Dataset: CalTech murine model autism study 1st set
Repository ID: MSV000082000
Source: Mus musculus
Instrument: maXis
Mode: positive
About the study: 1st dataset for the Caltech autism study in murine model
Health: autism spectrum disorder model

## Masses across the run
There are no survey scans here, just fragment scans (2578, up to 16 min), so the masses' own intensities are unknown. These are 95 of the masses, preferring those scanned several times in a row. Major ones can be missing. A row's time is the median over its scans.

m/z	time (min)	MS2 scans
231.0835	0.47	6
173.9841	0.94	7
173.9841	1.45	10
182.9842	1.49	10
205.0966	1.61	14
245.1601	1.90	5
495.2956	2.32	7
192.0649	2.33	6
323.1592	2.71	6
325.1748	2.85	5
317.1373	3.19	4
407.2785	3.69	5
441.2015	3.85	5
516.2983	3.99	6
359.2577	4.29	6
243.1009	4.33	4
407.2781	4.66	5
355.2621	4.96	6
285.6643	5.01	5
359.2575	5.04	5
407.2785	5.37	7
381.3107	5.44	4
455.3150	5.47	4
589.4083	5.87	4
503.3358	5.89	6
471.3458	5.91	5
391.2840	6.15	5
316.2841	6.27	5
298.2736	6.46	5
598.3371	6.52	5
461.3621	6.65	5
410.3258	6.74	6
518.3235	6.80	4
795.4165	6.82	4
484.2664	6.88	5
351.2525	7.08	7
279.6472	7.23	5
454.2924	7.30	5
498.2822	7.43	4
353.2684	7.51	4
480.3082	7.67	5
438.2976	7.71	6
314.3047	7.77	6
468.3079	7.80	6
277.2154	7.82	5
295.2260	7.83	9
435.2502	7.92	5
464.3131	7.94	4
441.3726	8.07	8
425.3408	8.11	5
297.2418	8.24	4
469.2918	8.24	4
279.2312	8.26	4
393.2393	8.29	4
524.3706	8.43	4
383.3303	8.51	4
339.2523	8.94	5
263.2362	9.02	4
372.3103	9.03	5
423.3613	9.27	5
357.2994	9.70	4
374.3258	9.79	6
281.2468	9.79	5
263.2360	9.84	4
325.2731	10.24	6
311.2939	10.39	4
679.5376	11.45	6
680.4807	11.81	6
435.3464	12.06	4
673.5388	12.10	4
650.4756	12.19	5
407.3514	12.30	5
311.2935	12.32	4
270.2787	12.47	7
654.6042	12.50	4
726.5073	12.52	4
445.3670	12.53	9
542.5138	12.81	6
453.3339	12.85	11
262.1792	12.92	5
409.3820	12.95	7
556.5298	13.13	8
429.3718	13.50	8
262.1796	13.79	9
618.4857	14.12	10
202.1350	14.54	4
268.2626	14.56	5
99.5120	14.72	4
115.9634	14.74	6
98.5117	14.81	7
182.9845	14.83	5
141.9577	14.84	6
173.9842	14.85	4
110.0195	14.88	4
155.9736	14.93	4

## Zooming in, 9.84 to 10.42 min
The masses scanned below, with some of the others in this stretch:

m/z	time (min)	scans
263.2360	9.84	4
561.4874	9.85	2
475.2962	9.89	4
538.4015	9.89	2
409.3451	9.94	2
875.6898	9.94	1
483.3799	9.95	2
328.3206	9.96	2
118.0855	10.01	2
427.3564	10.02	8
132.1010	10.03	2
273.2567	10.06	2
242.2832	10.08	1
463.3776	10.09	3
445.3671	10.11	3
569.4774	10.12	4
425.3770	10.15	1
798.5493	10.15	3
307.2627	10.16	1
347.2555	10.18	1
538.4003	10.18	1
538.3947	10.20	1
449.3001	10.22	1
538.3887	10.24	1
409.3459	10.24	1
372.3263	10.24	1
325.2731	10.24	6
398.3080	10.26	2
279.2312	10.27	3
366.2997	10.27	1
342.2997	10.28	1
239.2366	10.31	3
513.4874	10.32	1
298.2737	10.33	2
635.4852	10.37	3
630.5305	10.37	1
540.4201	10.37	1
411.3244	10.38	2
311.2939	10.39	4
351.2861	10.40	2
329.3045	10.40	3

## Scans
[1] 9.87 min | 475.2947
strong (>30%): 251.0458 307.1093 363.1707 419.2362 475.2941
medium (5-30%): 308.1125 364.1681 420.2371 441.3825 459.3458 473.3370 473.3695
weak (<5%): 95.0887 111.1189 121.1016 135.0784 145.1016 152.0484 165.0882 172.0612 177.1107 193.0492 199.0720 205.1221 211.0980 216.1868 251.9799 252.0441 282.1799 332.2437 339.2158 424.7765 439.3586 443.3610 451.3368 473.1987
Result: Ion C28H44O4P+, likely [M+H]+ of C28H43O4P; structure open. Class: Organic phosphoric acids and derivatives.
Peaks:
475.2941 = C28H44O4P+ precursor
363.1707 = C20H28O4P+
307.1093 = C16H20O4P+
251.0458 = C12H12O4P+

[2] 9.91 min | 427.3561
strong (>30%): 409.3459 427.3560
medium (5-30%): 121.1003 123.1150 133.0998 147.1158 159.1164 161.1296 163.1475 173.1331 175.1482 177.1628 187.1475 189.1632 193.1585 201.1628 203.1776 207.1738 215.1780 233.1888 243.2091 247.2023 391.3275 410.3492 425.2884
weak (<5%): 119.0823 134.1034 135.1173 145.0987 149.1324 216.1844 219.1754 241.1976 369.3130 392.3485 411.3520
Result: Ion formula C29H47O2+; adduct and structure open.
Peaks:
427.3560 = C29H47O2+ precursor
409.3459 = C29H45O+ (loss of H2O)
369.3130 = C26H41O+ (loss of C3H6O)
243.2091 = C18H27+
233.1888 = C16H25O+
215.1780 = C16H23+
207.1738 = C14H23O+
203.1776 = C15H23+
201.1628 = C15H21+
193.1585 = C13H21O+
189.1632 = C14H21+
187.1475 = C14H19+
177.1628 = C13H21+
175.1482 = C13H19+
163.1475 = C12H19+
159.1164 = C12H15+
149.1324 = C11H17+
147.1158 = C11H15+
133.0998 = C10H13+
121.1003 = C9H13+

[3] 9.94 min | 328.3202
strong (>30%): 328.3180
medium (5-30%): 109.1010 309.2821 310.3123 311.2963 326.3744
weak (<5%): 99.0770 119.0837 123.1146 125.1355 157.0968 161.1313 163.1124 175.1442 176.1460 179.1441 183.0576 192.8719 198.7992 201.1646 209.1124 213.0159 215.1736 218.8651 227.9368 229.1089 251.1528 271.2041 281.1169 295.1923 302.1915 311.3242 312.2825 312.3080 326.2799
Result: Ion formula C20H42NO2+; adduct and structure open.

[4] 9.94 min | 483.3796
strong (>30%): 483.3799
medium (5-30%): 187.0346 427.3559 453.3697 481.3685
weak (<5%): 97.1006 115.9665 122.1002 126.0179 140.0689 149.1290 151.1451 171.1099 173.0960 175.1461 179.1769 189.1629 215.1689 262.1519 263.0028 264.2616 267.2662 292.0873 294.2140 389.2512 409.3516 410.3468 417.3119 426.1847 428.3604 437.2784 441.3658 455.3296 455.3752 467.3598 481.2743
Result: Best ion formula, uncertain: C30H52NaO3+.

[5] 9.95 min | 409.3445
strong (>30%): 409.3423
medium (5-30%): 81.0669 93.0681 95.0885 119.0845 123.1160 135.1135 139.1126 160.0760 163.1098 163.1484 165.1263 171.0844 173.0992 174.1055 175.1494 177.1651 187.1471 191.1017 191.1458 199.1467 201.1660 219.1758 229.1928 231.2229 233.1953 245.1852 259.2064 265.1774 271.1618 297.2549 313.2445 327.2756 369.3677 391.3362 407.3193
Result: Best ion formula, uncertain: C29H45O+. A better scan would help confirm this.

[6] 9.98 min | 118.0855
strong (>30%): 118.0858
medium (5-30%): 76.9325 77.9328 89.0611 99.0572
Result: Best ion formula, uncertain: C5H12NO2+. A better scan would help confirm this.

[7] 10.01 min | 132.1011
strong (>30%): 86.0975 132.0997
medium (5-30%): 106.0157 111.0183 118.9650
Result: Best ion formula, uncertain: C6H14NO2+.

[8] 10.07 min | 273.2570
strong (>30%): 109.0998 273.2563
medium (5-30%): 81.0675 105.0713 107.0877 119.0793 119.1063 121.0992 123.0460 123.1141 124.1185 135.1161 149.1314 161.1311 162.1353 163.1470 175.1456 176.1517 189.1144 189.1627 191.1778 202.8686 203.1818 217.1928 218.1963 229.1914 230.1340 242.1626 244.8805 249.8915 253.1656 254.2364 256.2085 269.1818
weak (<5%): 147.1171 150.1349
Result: Ion formula C20H33+; adduct and structure open.

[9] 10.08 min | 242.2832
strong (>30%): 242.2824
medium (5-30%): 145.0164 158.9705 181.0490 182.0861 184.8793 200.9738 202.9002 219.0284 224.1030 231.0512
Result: Best ion formula, uncertain: C16H36N+.

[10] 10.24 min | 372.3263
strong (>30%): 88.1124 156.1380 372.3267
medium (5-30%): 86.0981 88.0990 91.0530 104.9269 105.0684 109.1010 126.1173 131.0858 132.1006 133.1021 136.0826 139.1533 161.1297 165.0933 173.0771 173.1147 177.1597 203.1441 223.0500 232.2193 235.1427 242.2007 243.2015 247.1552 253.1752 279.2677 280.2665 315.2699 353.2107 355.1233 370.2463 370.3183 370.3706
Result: Fragments with one fitting formula: 156.1380 C9H18NO+, 109.1010 C8H13+.

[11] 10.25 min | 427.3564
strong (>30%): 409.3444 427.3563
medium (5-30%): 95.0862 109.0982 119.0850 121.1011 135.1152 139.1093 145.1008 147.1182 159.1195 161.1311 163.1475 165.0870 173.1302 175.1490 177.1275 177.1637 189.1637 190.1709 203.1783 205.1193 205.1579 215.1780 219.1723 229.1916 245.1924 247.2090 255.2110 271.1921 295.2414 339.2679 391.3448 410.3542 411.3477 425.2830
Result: Ion formula C29H47O2+; adduct and structure open.
Peaks:
427.3563 = C29H47O2+ precursor
409.3444 = C29H45O+ (loss of H2O)
339.2679 = C24H35O+ (loss of C5H12O)
295.2414 = C22H31+
215.1780 = C16H23+
205.1579 = C14H21O+
203.1783 = C15H23+
190.1709 = C14H22+•
189.1637 = C14H21+
177.1637 = C13H21+
177.1275 = C12H17O+
163.1475 = C12H19+
161.1311 = C12H17+
145.1008 = C11H13+
121.1011 = C9H13+
119.0850 = C9H11+

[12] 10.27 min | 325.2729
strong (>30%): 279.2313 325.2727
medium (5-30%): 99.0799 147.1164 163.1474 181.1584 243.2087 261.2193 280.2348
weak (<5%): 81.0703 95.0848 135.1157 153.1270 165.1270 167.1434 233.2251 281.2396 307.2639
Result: Ion formula C20H37O3+; adduct and structure open. Class: Fatty Acyls.
Peaks:
325.2727 = C20H37O3+ precursor
279.2313 = C18H31O2+ (loss of C2H6O)
261.2193 = C18H29O+
243.2087 = C18H27+
181.1584 = C12H21O+
165.1270 = C11H17O+
163.1474 = C12H19+
147.1164 = C11H15+
135.1157 = C10H15+
99.0799 = C6H11O+
81.0703 = C6H9+

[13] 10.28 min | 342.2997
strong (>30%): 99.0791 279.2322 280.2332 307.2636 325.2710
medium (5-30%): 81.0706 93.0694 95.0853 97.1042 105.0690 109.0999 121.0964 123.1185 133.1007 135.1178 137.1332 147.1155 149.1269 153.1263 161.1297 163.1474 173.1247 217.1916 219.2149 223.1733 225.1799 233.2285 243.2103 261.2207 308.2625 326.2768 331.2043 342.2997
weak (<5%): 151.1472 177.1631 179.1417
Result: Best ion formula, uncertain: C20H40NO3+.

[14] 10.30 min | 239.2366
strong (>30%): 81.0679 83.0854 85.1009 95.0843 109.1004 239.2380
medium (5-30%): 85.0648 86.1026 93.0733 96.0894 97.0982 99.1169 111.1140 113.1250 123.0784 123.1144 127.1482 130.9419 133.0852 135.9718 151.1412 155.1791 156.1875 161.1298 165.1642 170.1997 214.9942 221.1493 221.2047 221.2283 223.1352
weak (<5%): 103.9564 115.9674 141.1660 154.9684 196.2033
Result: Ion formula C16H31O+; adduct and structure open. Class: Fatty Acyls. A better scan would help confirm this.
Possible structures for C16H32O2 [M+H-H2O]+ (probability):
Palmitic acid, CCCCCCCCCCCCCCCC(=O)O 47%
2,3-dimethyltetradecanoic acid, CCCCCCCCCCCC(C)C(C)C(=O)O 5%
none of these 48%
Peaks:
239.2380 = C16H31O+ precursor
155.1791 = C11H23+ (loss of C5H8O)
127.1482 = C9H19+
109.1004 = C8H13+
99.1169 = C7H15+
95.0843 = C7H11+
85.1009 = C6H13+
85.0648 = C5H9O+
83.0854 = C6H11+

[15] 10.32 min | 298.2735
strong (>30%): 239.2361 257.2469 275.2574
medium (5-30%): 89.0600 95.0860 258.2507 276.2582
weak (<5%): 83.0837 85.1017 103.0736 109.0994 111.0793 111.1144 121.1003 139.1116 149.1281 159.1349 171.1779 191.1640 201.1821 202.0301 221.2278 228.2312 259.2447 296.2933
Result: Ion formula C18H36NO2+; adduct and structure open. Another ion of the same compound would help confirm this.
Peaks:
257.2469 = C16H33O2+ (loss of C2H3N)
239.2361 = C16H31O+ (loss of C2H5NO)
95.0860 = C7H11+
85.1017 = C6H13+

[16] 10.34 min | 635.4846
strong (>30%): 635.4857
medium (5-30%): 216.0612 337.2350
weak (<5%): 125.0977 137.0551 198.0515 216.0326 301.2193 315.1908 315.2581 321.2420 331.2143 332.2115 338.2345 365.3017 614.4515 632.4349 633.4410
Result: Ion C36H68NaO7+, likely [M+Na]+ of C36H68O7; structure open.
Peaks:
635.4857 = C36H68NaO7+ precursor
365.3017 = C21H42NaO3+
337.2350 = C20H33O4+
321.2420 = C20H33O3+
216.0612 = C9H12O6+•

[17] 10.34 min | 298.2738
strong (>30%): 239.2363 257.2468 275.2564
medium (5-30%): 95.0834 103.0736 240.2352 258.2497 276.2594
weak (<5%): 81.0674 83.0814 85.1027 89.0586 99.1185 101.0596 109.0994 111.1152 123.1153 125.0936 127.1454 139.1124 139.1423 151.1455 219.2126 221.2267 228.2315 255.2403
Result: Ion formula C18H36NO2+; adduct and structure open. Another ion of the same compound would help confirm this.
Peaks:
257.2468 = C16H33O2+ (loss of C2H3N)
239.2363 = C16H31O+ (loss of C2H5NO)

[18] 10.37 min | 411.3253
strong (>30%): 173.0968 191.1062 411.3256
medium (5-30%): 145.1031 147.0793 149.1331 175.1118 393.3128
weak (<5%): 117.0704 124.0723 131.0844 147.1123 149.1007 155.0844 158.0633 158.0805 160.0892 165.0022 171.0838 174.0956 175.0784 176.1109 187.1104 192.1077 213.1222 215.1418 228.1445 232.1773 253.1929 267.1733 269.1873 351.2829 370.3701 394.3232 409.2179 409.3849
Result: Ion C28H43O2+, likely [M+H]+ of C28H42O2; structure open. Class: Steroids and steroid derivatives.
Possible structures (probability):
C=C(CCC(C)C1CCC2C3=C(CCC21C)C1(C)CCC(O)CC1=CC3=O)C(C)C as [M+H]+ (in silico) 18%
Ergosterol peroxide, CC(C)C(C)C=CC(C)C1CCC2C1(C)CCC1C23C=CC2(CC(O)CCC12C)OO3 as [M+H-H2O]+ 13%
none of these 69%
Peaks:
411.3256 = C28H43O2+ precursor
393.3128 = C28H41O+ (loss of H2O)
267.1733 = C19H23O+
215.1418 = C15H19O+
191.1062 = C12H15O2+
187.1104 = C13H15O+
175.1118 = C12H15O+
155.0844 = C12H11+
147.0793 = C10H11O+
131.0844 = C10H11+

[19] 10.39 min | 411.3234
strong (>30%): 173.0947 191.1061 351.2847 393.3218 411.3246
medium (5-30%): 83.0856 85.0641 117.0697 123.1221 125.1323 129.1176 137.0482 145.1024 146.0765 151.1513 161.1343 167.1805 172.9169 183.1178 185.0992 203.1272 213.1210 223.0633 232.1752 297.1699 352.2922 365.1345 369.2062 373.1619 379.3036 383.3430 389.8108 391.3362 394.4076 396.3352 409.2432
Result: Ion formula C28H43O2+; adduct and structure open. A better scan would help confirm this.

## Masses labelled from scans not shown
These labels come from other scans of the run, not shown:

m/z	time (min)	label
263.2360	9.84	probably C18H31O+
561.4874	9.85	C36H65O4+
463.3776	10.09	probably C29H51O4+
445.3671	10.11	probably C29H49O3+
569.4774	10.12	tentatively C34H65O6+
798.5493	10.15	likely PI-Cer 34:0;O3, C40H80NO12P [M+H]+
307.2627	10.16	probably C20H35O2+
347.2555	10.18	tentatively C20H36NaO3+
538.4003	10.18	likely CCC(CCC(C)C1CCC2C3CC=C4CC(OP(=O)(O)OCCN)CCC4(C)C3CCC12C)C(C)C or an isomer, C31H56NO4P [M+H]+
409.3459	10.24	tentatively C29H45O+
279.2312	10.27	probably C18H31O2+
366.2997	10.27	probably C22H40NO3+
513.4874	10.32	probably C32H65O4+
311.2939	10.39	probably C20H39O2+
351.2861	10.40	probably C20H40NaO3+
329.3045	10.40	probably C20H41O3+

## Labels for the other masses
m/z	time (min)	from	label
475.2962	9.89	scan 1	probably C28H43O4P [M+H]+
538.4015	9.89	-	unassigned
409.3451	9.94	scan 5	tentatively C29H45O+
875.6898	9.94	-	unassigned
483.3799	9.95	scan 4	tentatively C30H52NaO3+
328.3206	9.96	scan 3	probably C20H42NO2+
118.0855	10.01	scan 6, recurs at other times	tentatively C5H12NO2+ (perhaps background, or a peak's tail)
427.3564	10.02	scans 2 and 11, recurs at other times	C29H47O2+ (perhaps background, or a peak's tail)
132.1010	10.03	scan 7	tentatively C6H14NO2+
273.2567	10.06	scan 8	probably C20H33+
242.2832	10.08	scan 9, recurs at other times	tentatively C16H36N+ (perhaps background, or a peak's tail)
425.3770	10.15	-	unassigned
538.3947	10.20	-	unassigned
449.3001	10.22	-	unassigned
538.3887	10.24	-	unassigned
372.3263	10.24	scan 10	unassigned
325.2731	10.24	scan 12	C20H37O3+
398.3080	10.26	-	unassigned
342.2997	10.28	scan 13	tentatively C20H40NO3+
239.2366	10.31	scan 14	probably C16H31O+
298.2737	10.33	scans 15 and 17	probably C18H36NO2+
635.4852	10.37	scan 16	probably C36H68O7 [M+Na]+
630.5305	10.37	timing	probably [M+NH4]+ of the molecule that gives 635.4852 (C36H68O7)
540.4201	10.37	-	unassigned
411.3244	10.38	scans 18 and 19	probably C28H42O2 [M+H]+

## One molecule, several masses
- At 10.37 min, 2 masses probably come from one molecule, C36H68O7: 635.4852 [M+Na]+ and 630.5305 [M+NH4]+.